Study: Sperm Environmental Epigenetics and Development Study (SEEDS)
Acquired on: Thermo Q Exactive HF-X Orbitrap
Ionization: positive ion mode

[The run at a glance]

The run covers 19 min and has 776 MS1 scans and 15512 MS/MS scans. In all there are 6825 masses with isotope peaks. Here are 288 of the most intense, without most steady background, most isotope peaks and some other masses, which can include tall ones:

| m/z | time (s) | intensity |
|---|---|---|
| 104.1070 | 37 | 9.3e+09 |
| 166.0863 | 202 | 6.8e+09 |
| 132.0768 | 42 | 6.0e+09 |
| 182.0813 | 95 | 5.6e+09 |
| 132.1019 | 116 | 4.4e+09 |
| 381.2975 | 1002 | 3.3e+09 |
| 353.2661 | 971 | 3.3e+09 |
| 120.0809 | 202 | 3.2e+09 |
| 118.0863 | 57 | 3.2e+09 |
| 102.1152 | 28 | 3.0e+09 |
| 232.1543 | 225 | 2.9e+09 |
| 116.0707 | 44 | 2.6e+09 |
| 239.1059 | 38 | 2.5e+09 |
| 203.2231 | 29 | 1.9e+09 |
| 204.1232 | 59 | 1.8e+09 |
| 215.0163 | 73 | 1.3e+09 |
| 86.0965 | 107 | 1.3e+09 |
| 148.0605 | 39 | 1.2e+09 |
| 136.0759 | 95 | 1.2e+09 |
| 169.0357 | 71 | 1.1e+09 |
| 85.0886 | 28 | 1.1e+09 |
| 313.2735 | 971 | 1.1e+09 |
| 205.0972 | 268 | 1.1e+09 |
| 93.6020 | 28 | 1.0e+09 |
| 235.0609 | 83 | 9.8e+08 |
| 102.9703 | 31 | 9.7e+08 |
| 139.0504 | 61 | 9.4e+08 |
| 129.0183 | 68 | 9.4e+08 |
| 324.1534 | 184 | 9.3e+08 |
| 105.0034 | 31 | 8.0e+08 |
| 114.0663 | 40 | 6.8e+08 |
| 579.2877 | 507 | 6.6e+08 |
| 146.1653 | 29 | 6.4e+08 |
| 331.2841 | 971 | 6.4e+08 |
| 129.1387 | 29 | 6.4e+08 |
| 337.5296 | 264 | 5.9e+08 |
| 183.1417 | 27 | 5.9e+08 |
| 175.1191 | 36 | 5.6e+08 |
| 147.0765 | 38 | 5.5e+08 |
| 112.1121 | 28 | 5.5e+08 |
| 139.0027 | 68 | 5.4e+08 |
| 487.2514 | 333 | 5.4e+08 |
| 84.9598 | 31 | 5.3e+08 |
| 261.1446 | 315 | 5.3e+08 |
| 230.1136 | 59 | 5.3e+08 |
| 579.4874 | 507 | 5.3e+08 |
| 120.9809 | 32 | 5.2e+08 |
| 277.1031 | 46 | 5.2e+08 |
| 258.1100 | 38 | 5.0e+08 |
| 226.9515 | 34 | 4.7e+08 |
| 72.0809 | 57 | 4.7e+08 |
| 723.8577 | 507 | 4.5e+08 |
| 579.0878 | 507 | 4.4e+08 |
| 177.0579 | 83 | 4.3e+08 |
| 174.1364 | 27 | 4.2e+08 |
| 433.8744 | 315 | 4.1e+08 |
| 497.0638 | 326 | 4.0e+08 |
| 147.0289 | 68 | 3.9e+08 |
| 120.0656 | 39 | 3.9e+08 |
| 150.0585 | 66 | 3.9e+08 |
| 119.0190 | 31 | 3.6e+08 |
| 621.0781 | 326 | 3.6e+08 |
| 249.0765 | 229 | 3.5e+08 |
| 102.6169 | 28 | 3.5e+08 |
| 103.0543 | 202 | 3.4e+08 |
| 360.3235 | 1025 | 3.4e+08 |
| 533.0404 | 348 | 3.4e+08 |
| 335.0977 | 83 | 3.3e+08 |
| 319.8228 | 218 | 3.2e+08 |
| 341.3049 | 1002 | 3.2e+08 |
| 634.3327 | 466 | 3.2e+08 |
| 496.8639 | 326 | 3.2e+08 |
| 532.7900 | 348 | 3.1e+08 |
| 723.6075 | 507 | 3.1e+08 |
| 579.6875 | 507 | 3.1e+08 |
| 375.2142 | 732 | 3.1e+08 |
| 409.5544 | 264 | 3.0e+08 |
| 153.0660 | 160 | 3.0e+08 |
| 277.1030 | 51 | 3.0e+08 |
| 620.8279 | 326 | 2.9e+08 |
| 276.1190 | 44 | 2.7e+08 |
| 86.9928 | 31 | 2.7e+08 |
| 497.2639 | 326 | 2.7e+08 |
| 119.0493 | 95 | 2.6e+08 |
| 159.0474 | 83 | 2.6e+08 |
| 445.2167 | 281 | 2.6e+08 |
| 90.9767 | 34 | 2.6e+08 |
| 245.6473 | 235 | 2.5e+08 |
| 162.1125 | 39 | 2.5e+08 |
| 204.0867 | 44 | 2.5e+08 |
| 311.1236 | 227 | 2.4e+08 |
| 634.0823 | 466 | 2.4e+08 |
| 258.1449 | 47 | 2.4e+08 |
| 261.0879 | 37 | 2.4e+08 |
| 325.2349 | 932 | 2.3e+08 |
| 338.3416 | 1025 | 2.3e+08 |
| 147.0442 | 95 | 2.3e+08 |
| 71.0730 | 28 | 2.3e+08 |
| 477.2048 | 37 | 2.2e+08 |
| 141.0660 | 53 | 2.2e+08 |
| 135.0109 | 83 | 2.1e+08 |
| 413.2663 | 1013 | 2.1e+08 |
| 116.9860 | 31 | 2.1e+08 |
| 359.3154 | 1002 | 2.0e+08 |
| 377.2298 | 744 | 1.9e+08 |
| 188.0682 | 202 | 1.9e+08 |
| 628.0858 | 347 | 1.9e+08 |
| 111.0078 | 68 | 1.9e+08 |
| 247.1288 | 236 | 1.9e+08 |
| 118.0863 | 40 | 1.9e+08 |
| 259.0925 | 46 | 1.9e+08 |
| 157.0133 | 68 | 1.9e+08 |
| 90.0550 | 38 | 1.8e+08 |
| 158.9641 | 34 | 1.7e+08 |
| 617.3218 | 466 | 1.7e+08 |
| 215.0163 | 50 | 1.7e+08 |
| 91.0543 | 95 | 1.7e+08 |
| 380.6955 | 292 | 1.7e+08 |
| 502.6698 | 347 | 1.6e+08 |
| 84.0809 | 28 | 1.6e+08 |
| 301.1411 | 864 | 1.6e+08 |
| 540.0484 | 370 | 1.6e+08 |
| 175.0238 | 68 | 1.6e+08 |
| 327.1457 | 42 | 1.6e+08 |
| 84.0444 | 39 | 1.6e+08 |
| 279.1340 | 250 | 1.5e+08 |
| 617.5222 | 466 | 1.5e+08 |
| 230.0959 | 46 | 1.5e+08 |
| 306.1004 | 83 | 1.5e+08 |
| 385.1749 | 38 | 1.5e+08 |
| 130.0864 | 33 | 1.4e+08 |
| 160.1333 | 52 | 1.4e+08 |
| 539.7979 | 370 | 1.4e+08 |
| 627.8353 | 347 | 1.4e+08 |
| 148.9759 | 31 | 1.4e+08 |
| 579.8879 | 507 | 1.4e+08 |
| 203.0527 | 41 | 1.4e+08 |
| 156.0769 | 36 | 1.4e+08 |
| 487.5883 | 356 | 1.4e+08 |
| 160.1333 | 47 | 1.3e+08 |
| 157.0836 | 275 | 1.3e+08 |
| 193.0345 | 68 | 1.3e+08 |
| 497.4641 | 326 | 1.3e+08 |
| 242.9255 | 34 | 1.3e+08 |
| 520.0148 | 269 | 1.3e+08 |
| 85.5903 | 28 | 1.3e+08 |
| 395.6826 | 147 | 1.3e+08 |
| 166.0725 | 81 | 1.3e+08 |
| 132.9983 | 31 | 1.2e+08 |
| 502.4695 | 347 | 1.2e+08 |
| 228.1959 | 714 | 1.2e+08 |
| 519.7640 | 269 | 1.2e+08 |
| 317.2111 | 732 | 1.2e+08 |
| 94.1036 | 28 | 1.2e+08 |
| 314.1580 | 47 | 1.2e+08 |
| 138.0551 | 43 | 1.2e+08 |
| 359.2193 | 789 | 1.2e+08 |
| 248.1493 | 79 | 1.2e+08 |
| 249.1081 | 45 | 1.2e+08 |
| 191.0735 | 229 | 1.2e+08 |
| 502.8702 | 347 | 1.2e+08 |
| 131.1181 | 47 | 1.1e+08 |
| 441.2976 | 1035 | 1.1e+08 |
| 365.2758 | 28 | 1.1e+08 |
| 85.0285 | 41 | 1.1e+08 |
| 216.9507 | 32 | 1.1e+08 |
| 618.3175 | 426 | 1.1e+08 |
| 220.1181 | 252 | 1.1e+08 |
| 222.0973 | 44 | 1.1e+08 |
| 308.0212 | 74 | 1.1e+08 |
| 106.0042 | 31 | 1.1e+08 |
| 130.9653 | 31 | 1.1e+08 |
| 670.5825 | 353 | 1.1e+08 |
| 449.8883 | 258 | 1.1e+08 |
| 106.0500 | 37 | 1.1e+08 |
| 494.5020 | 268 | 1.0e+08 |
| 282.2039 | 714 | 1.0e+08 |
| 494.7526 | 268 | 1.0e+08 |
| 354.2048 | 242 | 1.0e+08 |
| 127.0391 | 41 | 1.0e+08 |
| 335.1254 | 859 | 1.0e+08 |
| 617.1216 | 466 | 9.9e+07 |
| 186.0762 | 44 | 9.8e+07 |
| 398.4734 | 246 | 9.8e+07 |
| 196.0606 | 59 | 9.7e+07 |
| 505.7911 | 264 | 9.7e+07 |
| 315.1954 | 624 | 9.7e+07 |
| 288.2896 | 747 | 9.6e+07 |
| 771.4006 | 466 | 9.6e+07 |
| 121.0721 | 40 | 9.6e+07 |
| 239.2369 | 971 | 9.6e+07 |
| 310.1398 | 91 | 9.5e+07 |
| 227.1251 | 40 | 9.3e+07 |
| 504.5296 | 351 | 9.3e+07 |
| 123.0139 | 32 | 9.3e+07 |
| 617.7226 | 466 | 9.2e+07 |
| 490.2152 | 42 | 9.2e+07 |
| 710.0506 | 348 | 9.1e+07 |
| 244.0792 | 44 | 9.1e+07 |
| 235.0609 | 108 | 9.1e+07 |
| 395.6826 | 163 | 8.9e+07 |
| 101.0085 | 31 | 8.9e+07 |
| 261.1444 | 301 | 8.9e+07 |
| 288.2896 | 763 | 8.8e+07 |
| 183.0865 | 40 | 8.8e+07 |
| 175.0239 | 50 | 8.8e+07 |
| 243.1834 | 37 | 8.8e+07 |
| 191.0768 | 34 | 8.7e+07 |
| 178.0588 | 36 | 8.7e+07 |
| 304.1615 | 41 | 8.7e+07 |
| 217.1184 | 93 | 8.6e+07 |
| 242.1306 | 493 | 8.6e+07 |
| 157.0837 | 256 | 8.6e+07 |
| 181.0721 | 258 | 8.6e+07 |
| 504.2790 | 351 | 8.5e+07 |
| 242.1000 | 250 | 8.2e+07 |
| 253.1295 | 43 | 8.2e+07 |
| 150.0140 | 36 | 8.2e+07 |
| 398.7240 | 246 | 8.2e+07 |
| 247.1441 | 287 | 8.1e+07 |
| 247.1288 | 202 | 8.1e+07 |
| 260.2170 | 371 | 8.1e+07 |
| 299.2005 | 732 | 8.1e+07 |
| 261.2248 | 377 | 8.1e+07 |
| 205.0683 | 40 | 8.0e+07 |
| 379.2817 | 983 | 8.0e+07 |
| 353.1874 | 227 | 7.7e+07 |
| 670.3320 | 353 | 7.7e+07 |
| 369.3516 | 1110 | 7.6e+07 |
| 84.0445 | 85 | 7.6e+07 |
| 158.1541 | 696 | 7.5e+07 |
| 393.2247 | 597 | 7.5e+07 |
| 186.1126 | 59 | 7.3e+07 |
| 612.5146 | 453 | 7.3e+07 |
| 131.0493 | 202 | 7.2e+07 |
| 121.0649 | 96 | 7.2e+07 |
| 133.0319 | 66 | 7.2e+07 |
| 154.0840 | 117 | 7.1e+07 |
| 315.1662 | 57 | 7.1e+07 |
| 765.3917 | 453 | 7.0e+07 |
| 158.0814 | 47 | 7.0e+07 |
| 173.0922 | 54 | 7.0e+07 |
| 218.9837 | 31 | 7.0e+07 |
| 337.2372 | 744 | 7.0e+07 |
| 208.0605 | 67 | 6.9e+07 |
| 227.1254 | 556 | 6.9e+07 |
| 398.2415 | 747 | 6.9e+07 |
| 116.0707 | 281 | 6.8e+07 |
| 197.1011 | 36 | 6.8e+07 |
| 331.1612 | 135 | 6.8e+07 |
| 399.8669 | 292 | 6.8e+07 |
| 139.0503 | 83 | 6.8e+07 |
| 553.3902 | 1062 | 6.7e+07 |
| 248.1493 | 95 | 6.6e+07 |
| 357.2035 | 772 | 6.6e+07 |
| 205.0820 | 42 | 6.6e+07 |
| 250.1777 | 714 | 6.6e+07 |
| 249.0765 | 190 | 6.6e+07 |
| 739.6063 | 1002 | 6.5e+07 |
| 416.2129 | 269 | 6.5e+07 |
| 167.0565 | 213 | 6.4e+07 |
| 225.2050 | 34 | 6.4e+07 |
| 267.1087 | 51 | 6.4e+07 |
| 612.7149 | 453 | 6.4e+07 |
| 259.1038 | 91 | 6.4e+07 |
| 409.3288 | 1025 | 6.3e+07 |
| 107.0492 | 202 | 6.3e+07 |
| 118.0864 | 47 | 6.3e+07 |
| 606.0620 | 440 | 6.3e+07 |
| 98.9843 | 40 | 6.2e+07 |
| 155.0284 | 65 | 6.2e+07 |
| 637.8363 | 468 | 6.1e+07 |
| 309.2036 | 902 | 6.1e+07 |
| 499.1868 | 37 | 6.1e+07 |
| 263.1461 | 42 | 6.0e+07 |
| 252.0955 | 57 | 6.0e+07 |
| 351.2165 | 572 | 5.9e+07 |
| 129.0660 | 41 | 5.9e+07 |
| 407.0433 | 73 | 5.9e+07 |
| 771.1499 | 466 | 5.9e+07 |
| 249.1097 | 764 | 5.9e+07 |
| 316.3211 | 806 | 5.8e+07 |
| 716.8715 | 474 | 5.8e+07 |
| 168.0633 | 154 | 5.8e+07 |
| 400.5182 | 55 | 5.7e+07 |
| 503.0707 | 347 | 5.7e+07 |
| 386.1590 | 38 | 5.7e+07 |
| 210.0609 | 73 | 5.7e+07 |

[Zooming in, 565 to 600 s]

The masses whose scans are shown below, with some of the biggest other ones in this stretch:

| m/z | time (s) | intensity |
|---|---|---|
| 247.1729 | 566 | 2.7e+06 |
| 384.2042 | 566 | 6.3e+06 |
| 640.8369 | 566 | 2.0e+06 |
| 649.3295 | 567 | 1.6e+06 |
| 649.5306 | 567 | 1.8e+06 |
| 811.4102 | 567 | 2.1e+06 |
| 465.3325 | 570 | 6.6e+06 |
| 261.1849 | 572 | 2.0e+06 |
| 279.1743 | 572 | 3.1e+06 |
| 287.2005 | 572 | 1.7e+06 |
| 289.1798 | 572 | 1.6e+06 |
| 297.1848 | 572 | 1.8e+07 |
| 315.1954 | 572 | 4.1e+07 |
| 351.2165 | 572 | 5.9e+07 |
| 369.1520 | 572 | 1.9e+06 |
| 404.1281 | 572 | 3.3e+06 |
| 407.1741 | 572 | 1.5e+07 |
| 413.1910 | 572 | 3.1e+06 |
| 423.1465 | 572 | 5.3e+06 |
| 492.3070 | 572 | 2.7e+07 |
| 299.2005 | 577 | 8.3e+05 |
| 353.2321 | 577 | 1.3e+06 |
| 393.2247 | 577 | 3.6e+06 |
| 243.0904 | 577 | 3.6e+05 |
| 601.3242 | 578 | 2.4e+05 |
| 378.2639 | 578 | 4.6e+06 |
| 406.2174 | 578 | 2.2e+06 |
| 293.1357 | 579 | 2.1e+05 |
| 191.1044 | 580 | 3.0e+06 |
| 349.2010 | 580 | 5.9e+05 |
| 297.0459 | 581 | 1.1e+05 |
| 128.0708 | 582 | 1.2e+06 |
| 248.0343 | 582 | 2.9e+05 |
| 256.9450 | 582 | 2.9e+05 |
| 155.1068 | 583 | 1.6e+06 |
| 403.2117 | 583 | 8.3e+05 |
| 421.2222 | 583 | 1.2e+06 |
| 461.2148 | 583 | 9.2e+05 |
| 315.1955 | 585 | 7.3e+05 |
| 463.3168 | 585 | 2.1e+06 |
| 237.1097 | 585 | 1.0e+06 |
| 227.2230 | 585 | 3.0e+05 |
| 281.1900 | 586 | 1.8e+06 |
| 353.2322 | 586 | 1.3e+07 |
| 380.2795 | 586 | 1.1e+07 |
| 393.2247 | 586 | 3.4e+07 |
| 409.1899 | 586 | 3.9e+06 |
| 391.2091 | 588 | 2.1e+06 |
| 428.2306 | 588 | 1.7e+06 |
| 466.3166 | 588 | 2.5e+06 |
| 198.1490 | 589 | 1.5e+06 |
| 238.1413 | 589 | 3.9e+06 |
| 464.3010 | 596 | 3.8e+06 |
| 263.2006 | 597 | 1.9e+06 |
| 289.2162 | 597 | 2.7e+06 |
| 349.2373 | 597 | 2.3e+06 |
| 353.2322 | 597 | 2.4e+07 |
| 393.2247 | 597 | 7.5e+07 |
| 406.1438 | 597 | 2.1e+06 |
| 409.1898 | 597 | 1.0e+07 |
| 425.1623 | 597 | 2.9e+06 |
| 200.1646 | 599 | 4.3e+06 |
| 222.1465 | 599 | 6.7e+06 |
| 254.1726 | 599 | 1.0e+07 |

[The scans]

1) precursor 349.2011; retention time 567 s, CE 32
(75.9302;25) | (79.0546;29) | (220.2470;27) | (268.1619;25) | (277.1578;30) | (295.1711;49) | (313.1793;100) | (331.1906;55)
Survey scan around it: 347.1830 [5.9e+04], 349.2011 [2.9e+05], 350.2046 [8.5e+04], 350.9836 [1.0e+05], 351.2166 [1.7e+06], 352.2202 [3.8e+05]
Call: Composition C20H29O5+; not identified further.
Peak assignments: 331.1906 = C20H27O4+; 313.1793 = C20H25O3+; 79.0546 = C6H7+

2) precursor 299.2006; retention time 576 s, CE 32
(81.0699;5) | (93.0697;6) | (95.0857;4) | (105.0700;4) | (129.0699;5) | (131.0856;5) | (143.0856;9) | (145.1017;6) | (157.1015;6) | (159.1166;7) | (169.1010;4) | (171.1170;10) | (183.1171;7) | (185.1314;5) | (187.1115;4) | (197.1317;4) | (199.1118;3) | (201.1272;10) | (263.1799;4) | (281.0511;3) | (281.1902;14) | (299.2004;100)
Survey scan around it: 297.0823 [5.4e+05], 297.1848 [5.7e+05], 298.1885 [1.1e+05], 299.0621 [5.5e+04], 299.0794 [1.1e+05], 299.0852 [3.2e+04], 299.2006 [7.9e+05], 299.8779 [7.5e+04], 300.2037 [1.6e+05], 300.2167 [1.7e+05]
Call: Composition C20H27O2+; not identified further.
Structure candidates for C20H30O4 [M+H-2H2O]+, most likely first: Prostaglandin J2, CCCCCC(O)C=CC1C(=O)C=CC1CC=CCCCC(=O)O (0.12); not listed (0.88)
Peak assignments: 299.2004 = C20H27O2+ (precursor); 281.1902 = C20H25O+; 263.1799 = C20H23+; 201.1272 = C14H17O+; 199.1118 = C14H15O+; 187.1115 = C13H15O+; 183.1171 = C14H15+; 171.1170 = C13H15+; 169.1010 = C13H13+; 159.1166 = C12H15+; 157.1015 = C12H13+; 145.1017 = C11H13+; 143.0856 = C11H11+; 131.0856 = C10H11+; 129.0699 = C10H9+; 105.0700 = C8H9+; 95.0857 = C7H11+; 93.0697 = C7H9+; 81.0699 = C6H9+

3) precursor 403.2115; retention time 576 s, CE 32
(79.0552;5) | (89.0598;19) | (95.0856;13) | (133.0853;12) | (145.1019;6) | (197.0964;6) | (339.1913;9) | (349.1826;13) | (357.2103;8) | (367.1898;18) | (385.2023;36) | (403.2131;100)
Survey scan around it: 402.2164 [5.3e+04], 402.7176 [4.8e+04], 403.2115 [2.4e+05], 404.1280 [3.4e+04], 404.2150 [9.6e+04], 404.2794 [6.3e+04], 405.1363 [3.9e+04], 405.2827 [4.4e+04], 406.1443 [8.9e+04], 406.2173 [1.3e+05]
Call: Composition C23H31O6+; not identified further.
Peak assignments: 403.2131 = C23H31O6+ (precursor); 385.2023 = C23H29O5+; 367.1898 = C23H27O4+; 197.0964 = C14H13O+; 145.1019 = C11H13+; 95.0856 = C7H11+; 79.0552 = C6H7+

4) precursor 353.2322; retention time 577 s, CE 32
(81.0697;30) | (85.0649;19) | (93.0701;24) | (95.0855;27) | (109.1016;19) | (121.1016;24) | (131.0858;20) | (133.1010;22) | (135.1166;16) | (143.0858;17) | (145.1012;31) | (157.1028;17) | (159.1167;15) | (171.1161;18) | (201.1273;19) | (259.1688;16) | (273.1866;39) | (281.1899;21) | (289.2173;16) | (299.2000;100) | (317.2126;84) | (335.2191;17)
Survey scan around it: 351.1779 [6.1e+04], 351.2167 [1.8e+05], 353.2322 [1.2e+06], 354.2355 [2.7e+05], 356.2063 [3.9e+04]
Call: Composition C20H33O5+; not identified further.
Peak assignments: 299.2000 = C20H27O2+; 289.2173 = C19H29O2+; 281.1899 = C20H25O+; 259.1688 = C17H23O2+; 171.1161 = C13H15+; 159.1167 = C12H15+; 145.1012 = C11H13+; 143.0858 = C11H11+; 135.1166 = C10H15+; 133.1010 = C10H13+; 131.0858 = C10H11+; 121.1016 = C9H13+; 109.1016 = C8H13+; 95.0855 = C7H11+; 93.0701 = C7H9+; 85.0649 = C5H9O+; 81.0697 = C6H9+

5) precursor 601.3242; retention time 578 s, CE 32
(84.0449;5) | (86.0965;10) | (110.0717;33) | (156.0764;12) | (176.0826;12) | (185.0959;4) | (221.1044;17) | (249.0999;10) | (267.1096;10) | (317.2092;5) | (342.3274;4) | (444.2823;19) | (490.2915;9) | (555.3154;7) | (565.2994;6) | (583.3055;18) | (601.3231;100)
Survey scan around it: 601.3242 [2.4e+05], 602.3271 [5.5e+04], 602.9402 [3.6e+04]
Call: By mass alone: 110.0717 C5H8N3+, 86.0965 C5H12N+, 84.0449 C4H6NO+. Possible markers: 110.0717 (histidine immonium), 86.0965 (leucine or isoleucine immonium), 84.0449 (glutamate or glutamine fragment).

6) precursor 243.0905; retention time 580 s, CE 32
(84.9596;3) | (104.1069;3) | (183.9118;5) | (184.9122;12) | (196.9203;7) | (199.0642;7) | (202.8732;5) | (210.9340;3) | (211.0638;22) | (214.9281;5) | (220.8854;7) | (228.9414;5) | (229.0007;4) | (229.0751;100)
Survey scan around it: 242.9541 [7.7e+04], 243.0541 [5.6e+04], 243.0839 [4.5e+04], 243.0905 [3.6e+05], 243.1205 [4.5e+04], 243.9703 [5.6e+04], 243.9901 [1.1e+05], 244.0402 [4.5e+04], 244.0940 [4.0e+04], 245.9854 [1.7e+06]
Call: Likely metal adduct ion. This scan alone may not settle the call.

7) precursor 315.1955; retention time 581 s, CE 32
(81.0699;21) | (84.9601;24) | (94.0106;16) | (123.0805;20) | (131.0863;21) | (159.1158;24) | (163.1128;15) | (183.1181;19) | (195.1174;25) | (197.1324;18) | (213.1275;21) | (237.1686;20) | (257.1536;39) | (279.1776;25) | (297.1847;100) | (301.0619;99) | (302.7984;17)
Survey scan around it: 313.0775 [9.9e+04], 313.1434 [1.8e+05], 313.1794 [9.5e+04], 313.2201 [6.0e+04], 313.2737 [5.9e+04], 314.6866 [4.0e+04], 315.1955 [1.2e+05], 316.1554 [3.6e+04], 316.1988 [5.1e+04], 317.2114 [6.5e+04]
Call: Losses from the precursor: H2O to 297.1847. By mass alone: 123.0805 C8H11O+, 81.0699 C6H9+.

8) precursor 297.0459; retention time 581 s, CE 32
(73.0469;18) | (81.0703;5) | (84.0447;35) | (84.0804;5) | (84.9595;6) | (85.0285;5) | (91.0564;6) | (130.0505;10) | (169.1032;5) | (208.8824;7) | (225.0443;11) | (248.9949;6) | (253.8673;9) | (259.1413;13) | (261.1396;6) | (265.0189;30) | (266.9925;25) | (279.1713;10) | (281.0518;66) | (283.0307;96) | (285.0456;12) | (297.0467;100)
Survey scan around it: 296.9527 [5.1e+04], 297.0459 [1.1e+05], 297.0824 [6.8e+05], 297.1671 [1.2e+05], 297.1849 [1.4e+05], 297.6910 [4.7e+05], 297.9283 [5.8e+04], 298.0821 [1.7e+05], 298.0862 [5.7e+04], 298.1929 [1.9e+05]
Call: Losses from the precursor: CH4O to 265.0189. By mass alone: 84.0804 C5H10N+, 84.0447 C4H6NO+. Possible markers: 84.0447 (glutamate or glutamine fragment). The spectrum may be mixed.

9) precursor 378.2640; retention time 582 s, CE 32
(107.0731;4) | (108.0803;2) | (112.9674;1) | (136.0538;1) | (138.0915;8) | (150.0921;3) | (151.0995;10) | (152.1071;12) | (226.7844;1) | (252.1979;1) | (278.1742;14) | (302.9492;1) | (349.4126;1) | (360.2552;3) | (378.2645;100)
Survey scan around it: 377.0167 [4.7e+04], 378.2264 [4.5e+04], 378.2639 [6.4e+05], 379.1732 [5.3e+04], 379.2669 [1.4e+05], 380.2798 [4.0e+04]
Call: Composition C22H36NO4+; not identified further.
Peak assignments: 378.2645 = C22H36NO4+ (precursor); 152.1071 = C9H14NO+; 151.0995 = C9H13NO+•; 150.0921 = C9H12NO+; 138.0915 = C8H12NO+; 108.0803 = C7H10N+; 107.0731 = C7H9N+•

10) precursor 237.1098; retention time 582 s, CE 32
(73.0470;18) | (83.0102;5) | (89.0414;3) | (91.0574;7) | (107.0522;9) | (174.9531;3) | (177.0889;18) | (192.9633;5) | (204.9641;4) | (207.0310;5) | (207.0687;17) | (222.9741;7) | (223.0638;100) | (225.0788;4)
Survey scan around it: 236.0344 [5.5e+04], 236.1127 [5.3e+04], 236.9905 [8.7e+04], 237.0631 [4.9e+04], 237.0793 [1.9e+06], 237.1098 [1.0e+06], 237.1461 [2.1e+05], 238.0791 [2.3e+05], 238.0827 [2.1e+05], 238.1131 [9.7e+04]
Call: Likely siloxane background ion. The spectrum may be mixed.

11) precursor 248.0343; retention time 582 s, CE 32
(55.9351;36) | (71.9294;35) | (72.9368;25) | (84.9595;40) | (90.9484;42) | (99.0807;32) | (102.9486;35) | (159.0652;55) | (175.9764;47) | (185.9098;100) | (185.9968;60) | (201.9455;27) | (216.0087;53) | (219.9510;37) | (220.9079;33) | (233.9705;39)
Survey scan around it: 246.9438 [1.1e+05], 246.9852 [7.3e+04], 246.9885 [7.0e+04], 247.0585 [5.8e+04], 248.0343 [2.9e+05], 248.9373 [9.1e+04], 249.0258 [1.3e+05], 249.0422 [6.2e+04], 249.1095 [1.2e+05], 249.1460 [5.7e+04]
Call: Likely inorganic or metal-containing ion.

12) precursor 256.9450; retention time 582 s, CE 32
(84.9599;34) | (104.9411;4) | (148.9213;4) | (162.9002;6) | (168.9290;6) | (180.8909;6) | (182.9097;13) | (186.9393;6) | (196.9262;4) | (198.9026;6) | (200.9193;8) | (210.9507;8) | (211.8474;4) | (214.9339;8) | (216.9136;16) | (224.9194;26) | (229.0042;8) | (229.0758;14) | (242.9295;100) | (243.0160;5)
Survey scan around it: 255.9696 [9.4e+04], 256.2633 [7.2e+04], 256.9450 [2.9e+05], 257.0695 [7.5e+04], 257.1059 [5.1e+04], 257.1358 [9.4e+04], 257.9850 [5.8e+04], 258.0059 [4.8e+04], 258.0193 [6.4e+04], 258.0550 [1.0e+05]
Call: Likely inorganic or metal-containing ion. The spectrum may be mixed.

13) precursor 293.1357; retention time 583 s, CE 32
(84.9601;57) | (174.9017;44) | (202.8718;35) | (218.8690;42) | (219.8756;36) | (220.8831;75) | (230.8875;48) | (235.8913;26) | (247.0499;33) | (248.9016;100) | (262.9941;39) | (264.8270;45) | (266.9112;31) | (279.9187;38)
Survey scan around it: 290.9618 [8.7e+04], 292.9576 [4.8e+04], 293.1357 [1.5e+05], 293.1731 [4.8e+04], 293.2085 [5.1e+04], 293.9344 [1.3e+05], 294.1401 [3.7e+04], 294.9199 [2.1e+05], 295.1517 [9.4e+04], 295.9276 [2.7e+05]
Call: Likely inorganic or metal-containing ion. The spectrum may be mixed.

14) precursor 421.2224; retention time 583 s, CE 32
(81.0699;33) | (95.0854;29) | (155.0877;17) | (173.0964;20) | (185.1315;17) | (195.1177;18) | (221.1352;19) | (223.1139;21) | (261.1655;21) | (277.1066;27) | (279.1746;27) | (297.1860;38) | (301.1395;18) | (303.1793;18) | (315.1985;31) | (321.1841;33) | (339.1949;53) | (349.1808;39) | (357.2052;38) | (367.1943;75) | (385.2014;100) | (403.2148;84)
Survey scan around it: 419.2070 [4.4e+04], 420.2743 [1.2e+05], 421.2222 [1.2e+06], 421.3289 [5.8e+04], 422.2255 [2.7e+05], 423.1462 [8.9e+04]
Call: Tentative composition C23H33O7+.
Structure candidates for C23H32O7 [M+H]+, most likely first: Strophadogenin, CC12CCC3C(CCC4(O)CC(O)CCC34C=O)C1(O)CC(O)C2C1=CC(=O)OC1 (0.04); CC12CCC3C(CCC4(O)CC(O)CCC34C(=O)O)C1(O)CCC2C1=CC(=O)OC1 (0.03); CC12C(O)CC3C(CCC4(O)CC(O)CCC34C=O)C1(O)CCC2C1=CC(=O)OC1 (0.03); not listed (0.90)
Peak assignments: 385.2014 = C23H29O5+; 349.1808 = C23H25O3+; 339.1949 = C22H27O3+; 297.1860 = C20H25O2+; 279.1746 = C20H23O+; 277.1066 = C15H17O5+; 195.1177 = C15H15+; 173.0964 = C12H13O+; 95.0854 = C7H11+; 81.0699 = C6H9+

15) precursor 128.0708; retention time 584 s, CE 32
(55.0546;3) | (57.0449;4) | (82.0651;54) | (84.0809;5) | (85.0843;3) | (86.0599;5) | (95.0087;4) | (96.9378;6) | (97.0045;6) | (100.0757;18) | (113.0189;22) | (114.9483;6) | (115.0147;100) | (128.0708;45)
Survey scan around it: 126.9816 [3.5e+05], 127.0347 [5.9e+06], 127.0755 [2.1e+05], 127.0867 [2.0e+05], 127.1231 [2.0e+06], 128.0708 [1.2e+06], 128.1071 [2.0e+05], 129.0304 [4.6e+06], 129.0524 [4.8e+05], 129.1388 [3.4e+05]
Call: Composition C6H10NO2+; not identified further.

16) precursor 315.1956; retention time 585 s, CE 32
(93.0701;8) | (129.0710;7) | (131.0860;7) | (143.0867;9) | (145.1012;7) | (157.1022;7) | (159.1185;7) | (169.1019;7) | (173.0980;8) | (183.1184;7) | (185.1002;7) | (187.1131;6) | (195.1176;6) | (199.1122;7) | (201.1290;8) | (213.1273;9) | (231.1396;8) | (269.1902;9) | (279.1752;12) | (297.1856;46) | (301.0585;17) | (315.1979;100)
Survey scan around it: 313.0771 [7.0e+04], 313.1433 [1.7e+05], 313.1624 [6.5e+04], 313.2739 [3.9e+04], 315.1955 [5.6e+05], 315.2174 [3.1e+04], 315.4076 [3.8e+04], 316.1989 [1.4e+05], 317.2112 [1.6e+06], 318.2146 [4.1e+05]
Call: Losses from the precursor: H2O to 297.1856, 2 H2O to 279.1752, CH2O2 to 269.1902. By mass alone: 169.1019 C13H13+, 145.1012 C11H13+, 131.0860 C10H11+, 93.0701 C7H9+.

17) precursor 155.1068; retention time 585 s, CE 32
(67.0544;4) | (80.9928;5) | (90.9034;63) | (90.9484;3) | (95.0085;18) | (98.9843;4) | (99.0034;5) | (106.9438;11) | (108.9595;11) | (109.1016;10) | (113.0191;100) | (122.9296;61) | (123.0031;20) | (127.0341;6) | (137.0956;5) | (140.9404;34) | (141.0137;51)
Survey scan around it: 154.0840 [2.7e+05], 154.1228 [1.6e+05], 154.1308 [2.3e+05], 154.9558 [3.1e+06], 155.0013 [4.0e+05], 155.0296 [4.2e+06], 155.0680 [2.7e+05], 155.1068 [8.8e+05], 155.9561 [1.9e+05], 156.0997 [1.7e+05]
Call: Composition C9H15O2+; not identified further. Possibly formed in the source. Some main peaks are unassigned, so the spectrum may be mixed. The spectrum may be mixed.

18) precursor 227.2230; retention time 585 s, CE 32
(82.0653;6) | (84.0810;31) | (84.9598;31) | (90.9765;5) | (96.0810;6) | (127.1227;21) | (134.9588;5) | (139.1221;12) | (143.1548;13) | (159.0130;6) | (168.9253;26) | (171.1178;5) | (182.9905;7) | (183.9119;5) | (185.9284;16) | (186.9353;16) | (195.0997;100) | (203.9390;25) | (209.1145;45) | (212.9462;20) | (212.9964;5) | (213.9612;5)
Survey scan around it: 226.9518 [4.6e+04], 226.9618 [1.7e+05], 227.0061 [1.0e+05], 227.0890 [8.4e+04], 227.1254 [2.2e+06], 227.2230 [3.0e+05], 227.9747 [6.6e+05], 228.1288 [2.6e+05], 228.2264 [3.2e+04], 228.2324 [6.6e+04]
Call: Tentative composition C12H27N4+. Some main peaks are unassigned, so the spectrum may be mixed. The spectrum may be mixed.

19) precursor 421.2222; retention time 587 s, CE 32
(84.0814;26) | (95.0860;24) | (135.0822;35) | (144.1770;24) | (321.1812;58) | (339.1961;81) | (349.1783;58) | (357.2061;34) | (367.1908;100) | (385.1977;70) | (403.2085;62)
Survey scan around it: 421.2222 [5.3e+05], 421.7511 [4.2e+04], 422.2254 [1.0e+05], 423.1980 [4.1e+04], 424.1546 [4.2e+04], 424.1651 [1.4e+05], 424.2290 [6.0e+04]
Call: Losses from the precursor: 3 H2O to 367.1908, CH2O2 + H2O to 357.2061. By mass alone: 95.0860 C7H11+.

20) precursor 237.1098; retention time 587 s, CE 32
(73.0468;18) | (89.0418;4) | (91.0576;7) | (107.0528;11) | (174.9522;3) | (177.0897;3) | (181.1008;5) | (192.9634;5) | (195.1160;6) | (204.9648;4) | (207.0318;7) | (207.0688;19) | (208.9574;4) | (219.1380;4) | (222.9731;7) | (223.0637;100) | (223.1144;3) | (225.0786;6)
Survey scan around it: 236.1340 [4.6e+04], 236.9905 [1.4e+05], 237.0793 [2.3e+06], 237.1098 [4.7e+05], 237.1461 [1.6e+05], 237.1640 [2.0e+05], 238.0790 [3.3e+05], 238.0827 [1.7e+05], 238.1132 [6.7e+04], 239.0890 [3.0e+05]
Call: Likely siloxane background ion. The spectrum may be mixed.

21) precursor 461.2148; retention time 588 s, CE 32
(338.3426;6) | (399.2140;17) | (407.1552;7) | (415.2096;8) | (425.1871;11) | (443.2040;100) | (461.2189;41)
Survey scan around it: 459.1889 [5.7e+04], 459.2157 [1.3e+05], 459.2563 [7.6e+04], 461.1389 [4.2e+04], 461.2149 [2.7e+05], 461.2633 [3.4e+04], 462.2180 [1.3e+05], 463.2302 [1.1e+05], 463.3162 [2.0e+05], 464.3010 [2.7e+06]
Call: C23H34NaO8+; most likely C23H34O8 as [M+Na]+. No structure assigned.
Peak assignments: 461.2189 = C23H34NaO8+ (precursor); 443.2040 = C23H32NaO7+; 415.2096 = C22H32NaO6+; 399.2140 = C22H32NaO5+

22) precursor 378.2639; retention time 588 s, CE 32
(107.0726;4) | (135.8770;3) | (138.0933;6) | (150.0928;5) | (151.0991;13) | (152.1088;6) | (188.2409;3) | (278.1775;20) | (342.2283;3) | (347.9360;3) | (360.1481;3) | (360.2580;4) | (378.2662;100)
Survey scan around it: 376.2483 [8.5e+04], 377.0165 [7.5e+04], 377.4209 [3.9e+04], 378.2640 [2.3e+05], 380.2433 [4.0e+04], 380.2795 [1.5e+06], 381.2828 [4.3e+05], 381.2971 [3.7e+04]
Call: Tentative composition C22H36NO4+. This scan alone may not settle the call.

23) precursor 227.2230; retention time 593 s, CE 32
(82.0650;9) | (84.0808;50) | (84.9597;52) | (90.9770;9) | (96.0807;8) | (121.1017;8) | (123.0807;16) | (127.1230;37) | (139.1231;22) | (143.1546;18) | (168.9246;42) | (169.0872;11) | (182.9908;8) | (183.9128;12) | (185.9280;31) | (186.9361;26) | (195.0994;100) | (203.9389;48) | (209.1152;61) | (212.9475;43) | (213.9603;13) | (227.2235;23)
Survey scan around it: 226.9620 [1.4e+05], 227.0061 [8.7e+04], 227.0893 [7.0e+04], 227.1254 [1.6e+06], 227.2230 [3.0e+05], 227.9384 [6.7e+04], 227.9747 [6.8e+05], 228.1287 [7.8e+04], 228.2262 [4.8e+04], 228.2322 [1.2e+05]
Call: Tentative composition C12H27N4+. The call may need more than this one scan. Some main peaks are unassigned, so the spectrum may be mixed. The spectrum may be mixed.

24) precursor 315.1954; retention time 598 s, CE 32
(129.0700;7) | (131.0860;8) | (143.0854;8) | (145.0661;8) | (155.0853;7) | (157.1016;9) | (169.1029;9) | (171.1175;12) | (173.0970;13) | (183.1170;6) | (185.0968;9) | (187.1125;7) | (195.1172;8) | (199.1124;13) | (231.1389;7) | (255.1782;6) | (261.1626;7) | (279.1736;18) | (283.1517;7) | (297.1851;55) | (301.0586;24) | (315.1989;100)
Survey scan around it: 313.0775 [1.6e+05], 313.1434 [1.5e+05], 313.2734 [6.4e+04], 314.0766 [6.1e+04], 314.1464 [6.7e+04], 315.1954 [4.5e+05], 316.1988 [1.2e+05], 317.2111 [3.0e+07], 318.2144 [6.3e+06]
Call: Losses from the precursor: H2O to 297.1851, 2 H2O to 279.1736. By mass alone: 171.1175 C13H15+, 157.1016 C12H13+, 155.0853 C12H11+, 143.0854 C11H11+, 131.0860 C10H11+, 129.0700 C10H9+.

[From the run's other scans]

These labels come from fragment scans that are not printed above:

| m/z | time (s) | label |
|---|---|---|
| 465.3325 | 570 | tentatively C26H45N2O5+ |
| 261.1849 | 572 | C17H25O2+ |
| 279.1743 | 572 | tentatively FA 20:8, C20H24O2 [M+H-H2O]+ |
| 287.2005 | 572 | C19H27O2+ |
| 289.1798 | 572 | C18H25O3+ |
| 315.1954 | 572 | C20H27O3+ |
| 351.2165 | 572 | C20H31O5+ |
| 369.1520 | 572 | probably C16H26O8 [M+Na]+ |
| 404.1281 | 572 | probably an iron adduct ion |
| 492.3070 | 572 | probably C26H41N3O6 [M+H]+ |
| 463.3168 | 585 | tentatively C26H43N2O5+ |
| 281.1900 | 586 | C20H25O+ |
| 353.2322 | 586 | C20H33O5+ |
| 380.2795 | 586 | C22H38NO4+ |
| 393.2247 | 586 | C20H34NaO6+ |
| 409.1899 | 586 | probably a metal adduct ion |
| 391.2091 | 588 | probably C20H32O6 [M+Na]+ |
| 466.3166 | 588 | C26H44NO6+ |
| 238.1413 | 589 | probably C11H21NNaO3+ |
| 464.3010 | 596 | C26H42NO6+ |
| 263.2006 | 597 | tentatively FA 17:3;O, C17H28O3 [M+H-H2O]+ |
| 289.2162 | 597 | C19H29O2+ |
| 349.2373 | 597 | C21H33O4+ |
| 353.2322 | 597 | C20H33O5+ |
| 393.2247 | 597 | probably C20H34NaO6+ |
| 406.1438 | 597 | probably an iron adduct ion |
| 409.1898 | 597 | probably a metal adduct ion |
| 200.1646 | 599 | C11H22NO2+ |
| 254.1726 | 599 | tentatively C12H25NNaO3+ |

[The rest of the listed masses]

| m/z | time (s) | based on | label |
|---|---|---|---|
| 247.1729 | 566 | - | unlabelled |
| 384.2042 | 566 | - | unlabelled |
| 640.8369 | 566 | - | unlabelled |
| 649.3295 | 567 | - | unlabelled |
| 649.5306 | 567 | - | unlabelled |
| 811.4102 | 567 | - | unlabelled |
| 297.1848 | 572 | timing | probably [M+H]+ of the molecule that gives 279.1743 (tentatively FA 20:8) |
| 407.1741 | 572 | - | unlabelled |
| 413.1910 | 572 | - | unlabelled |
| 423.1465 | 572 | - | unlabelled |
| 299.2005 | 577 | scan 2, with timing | C20H27O2+, probably an in-source fragment of the molecule that gives 353.2321 (C20H33O5+) |
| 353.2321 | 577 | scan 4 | C20H33O5+ |
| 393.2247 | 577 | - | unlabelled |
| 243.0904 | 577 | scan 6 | probably a metal adduct ion |
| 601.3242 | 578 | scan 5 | unlabelled |
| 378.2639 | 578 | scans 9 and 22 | C22H36NO4+ |
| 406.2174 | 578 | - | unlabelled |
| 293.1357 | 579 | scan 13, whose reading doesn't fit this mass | unlabelled |
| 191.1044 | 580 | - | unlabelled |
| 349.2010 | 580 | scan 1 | C20H29O5+ |
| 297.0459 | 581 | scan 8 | unlabelled |
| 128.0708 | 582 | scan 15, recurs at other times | probably C6H10NO2+ (perhaps background, or a peak's tail) |
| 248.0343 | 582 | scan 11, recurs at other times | probably an inorganic or metal-containing ion (perhaps background, or a peak's tail) |
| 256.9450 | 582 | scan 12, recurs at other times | probably an inorganic or metal-containing ion (perhaps background, or a peak's tail) |
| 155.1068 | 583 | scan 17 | probably C9H15O2+ (the spectrum may be mixed) |
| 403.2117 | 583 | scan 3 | C23H31O6+ |
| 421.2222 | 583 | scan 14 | tentatively C23H33O7+ |
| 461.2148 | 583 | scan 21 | probably C23H34O8 [M+Na]+ |
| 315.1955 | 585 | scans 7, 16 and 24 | unlabelled |
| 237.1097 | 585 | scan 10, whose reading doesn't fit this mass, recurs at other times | unlabelled (perhaps background, or a peak's tail) |
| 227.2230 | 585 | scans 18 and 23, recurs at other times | tentatively C12H27N4+ (the spectrum may be mixed) (perhaps background, or a peak's tail) |
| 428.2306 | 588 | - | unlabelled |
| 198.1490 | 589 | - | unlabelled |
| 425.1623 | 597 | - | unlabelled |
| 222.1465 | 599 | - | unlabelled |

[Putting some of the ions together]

- At 572 s, 2 masses probably come from one molecule, tentatively FA 20:8 (C20H24O2): 279.1743 [M+H-H2O]+ and 297.1848 [M+H]+.